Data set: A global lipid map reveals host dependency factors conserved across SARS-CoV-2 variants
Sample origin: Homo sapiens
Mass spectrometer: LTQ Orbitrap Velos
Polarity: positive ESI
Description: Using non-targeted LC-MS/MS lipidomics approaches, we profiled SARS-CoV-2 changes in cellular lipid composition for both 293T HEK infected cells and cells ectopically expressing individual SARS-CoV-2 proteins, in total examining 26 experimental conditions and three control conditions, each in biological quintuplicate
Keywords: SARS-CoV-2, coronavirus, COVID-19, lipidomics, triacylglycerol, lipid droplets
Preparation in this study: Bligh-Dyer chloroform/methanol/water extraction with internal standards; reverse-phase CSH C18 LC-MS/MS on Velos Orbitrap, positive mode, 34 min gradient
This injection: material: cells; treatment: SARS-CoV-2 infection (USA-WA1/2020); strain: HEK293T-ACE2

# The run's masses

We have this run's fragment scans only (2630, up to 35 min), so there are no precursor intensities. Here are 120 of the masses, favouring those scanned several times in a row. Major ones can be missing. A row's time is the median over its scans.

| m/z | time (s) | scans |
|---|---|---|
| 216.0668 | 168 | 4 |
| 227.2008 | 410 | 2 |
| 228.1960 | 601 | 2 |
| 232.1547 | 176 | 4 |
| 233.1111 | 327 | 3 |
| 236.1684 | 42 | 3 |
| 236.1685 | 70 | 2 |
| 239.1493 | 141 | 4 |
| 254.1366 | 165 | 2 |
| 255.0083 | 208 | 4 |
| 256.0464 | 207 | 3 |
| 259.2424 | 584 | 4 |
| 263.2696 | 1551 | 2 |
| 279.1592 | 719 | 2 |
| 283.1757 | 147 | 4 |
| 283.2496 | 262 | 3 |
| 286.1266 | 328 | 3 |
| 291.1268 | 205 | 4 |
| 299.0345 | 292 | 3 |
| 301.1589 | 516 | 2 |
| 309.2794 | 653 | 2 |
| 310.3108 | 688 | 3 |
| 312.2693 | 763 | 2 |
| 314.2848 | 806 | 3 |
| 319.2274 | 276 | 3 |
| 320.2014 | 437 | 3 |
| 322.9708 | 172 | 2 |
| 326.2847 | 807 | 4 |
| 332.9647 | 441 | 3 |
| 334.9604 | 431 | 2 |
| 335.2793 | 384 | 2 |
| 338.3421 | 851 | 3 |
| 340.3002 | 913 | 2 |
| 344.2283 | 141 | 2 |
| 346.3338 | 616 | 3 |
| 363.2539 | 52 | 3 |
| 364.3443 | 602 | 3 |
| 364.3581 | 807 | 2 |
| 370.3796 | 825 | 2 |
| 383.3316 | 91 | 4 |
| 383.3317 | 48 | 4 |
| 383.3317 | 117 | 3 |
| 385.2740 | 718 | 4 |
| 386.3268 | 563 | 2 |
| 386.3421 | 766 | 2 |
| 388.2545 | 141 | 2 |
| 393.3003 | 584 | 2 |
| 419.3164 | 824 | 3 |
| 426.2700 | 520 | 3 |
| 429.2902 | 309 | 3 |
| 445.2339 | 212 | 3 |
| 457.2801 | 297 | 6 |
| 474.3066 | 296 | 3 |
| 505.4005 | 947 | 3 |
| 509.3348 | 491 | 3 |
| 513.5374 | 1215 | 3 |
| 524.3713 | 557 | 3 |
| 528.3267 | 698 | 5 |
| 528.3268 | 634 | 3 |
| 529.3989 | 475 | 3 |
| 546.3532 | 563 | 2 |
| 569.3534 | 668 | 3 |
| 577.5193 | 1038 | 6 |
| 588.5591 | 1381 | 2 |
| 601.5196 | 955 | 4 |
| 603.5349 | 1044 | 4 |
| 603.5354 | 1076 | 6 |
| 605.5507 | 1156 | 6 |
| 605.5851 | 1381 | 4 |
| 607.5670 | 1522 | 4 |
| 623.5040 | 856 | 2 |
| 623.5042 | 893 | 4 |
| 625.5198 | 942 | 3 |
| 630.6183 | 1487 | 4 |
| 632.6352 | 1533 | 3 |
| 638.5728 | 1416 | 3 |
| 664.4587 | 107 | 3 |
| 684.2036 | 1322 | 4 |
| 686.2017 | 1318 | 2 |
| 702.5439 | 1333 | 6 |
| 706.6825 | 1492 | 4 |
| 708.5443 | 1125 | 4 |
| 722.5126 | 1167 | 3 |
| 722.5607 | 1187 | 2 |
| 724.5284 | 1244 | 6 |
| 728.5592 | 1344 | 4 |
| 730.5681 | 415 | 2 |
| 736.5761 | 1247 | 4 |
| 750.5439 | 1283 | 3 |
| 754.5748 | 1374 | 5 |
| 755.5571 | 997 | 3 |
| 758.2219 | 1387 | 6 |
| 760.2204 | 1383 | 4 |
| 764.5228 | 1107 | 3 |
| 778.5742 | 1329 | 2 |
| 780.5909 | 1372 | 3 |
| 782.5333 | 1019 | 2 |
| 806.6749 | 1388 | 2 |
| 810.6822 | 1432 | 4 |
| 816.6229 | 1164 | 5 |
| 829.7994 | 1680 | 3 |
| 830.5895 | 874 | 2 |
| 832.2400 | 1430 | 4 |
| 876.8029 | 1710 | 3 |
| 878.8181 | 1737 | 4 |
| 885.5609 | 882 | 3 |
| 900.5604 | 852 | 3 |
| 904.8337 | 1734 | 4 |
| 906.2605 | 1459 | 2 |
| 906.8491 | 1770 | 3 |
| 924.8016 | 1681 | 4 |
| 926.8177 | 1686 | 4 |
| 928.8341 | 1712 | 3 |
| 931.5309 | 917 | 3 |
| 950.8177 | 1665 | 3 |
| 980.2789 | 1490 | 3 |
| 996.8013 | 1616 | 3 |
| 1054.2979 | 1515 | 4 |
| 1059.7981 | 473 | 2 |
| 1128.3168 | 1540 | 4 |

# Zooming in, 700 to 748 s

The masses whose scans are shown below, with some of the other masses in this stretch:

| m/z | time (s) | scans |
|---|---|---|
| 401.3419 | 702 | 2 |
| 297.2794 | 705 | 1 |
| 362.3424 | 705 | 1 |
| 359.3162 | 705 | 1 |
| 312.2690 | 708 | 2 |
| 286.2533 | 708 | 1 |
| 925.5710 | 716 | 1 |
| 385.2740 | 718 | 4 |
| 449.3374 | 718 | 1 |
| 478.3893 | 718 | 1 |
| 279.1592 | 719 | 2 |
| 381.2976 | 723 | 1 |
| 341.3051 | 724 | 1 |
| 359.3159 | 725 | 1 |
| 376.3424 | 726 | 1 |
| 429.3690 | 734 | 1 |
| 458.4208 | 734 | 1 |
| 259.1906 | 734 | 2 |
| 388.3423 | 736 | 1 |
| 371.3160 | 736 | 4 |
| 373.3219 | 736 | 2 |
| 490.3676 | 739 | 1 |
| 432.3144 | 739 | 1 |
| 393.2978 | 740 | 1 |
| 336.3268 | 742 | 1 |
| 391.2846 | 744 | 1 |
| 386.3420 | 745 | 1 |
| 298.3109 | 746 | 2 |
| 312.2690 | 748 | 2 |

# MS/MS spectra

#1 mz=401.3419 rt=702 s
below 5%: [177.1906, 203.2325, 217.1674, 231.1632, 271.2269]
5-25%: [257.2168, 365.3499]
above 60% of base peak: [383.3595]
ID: Tentative composition C27H45O2+. This scan alone may not settle the call. Much of the strong signal is not assigned to this ion.

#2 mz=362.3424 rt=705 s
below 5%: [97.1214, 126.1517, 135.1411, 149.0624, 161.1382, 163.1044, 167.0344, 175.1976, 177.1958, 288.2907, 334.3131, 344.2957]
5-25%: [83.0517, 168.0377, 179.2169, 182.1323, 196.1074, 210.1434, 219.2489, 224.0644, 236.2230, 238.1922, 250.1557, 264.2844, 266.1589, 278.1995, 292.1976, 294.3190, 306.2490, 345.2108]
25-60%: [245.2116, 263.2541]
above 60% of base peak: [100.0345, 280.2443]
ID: Composition C24H44NO+; not identified further. This scan alone may not settle the call. Much of the strong signal is not assigned to this ion.

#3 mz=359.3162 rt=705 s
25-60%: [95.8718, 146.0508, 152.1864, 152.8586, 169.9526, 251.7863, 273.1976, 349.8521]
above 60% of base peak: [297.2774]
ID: Composition C21H43O4+; not identified further. This scan alone may not settle the call.

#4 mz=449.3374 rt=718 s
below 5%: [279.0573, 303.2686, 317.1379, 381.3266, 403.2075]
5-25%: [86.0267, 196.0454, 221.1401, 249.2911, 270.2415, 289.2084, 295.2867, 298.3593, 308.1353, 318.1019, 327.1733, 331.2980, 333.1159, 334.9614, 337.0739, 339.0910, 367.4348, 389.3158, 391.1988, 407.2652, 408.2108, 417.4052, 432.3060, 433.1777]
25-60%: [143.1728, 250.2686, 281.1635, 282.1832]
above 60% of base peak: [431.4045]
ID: Tentative composition C26H45N2O4+. This scan alone may not settle the call. Much of the strong signal is not assigned to this ion.

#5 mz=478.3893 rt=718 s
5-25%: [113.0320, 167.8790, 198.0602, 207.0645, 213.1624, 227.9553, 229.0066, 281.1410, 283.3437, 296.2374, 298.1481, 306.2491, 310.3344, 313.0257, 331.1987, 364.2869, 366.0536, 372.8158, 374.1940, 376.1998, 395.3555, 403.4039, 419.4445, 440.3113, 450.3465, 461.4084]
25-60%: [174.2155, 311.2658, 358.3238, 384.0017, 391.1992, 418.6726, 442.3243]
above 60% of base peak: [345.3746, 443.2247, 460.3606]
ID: Tentative composition C29H52NO4+. This scan alone may not settle the call. Much of the strong signal is not assigned to this ion.

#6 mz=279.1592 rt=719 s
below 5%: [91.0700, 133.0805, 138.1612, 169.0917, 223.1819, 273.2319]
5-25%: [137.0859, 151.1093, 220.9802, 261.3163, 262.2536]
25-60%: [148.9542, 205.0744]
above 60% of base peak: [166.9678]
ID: Composition C16H23O4+; not identified further. This scan alone may not settle the call. Much of the strong signal is not assigned to this ion.

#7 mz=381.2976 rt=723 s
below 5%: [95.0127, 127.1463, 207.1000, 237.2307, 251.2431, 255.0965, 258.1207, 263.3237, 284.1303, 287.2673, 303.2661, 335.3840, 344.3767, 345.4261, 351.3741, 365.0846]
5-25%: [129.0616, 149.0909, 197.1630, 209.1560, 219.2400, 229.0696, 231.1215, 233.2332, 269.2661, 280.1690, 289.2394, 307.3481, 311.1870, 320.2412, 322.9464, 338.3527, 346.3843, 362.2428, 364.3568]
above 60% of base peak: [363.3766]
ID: Composition C21H42NaO4+; not identified further. Another ion of the same compound would help confirm this. Much of the strong signal is not assigned to this ion.

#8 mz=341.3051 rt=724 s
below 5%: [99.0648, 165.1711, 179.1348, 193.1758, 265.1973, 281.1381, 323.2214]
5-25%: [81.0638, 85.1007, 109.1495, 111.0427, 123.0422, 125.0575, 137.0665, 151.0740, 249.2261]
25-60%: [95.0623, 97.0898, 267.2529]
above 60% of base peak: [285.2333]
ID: Tentative composition C21H41O3+. This scan alone may not settle the call. Much of the strong signal is not assigned to this ion.

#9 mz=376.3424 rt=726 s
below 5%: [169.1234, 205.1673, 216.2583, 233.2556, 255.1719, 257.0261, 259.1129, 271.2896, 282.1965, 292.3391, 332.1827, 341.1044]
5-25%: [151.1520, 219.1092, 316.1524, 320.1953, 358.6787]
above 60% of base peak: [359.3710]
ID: Tentative composition C21H46NO4+. Another ion of the same compound would help confirm this. Much of the strong signal is not assigned to this ion.

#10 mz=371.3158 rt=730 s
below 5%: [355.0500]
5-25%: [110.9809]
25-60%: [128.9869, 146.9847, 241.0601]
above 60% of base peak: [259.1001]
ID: Composition C22H43O4+; not identified further. This scan alone may not settle the call. Much of the strong signal is not assigned to this ion.

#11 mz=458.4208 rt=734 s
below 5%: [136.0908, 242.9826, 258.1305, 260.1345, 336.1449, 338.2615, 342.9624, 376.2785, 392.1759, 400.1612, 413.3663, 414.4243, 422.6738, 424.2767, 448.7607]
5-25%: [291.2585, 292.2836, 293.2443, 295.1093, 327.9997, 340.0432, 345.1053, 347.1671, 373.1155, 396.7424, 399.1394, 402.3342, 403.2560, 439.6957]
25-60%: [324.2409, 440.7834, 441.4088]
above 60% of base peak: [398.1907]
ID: Tentative composition C27H56NO4+. This scan alone may not settle the call. Much of the strong signal is not assigned to this ion.

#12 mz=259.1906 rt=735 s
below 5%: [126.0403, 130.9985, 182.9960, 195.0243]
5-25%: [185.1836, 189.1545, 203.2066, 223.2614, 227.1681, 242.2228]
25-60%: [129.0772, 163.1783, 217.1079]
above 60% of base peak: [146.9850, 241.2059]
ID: Tentative composition C14H27O4+. This scan alone may not settle the call. Much of the strong signal is not assigned to this ion.

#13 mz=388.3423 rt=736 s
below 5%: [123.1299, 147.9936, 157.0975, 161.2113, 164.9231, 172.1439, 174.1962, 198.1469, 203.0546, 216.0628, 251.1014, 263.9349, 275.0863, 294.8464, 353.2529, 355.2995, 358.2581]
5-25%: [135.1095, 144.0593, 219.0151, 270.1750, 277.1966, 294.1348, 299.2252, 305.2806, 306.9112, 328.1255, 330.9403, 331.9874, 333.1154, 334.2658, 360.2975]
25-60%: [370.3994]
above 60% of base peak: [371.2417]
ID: Tentative composition C22H46NO4+. This scan alone may not settle the call. Much of the strong signal is not assigned to this ion.

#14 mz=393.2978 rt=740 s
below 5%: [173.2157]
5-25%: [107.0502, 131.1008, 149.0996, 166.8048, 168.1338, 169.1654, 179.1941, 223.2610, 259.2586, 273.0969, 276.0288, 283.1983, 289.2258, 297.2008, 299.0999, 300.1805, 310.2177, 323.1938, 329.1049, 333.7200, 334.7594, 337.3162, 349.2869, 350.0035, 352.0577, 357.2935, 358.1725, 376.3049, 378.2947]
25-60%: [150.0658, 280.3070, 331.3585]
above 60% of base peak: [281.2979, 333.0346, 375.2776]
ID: Composition C22H42NaO4+; not identified further. Another ion of the same compound would help confirm this. Much of the strong signal is not assigned to this ion.

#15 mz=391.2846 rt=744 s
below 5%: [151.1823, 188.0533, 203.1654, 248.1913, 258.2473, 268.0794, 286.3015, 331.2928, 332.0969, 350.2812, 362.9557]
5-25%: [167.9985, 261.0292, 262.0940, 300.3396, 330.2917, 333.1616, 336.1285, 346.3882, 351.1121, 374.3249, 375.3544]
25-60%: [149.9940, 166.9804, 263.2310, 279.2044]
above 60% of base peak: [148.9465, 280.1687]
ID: Tentative composition C24H39O4+. Much of the strong signal is not assigned to this ion.

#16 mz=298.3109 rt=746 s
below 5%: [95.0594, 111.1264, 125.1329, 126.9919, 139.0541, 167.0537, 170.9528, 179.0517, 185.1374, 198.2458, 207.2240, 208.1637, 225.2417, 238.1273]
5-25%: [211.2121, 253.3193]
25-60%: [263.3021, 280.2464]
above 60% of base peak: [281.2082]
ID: Tentative composition C19H40NO+. Much of the strong signal is not assigned to this ion.

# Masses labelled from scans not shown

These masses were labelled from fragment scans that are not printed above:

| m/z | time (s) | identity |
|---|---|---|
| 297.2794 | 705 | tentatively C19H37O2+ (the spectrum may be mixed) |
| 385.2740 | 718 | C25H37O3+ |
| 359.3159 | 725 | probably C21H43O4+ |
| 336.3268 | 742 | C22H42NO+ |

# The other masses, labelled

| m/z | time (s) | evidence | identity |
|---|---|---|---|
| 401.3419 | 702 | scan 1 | tentatively C27H45O2+ (the spectrum may be mixed) |
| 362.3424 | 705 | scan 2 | probably C24H44NO+ (the spectrum may be mixed) |
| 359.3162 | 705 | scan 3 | probably C21H43O4+ |
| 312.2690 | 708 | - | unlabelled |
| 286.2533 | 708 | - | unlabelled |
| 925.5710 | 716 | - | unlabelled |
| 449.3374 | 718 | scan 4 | tentatively C26H45N2O4+ (the spectrum may be mixed) |
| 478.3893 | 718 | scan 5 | tentatively C29H52NO4+ (the spectrum may be mixed) |
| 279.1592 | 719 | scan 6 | probably C16H23O4+ (the spectrum may be mixed) |
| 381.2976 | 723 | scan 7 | probably C21H42NaO4+ (the spectrum may be mixed) |
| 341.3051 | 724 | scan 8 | tentatively C21H41O3+ (the spectrum may be mixed) |
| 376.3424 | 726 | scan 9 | tentatively C21H46NO4+ (the spectrum may be mixed) |
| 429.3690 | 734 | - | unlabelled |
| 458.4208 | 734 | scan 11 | tentatively C27H56NO4+ (the spectrum may be mixed) |
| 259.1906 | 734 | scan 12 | tentatively C14H27O4+ (the spectrum may be mixed) |
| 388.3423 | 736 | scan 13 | tentatively C22H46NO4+ (the spectrum may be mixed) |
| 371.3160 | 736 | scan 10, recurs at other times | probably C22H43O4+ (the spectrum may be mixed) (perhaps background, or a peak's tail) |
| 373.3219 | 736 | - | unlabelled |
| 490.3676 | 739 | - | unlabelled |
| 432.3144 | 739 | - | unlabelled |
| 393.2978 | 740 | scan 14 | probably C22H42NaO4+ (the spectrum may be mixed) |
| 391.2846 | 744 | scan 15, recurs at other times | tentatively C24H39O4+ (the spectrum may be mixed) (perhaps background, or a peak's tail) |
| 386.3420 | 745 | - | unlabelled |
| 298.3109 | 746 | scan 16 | tentatively C19H40NO+ (the spectrum may be mixed) |
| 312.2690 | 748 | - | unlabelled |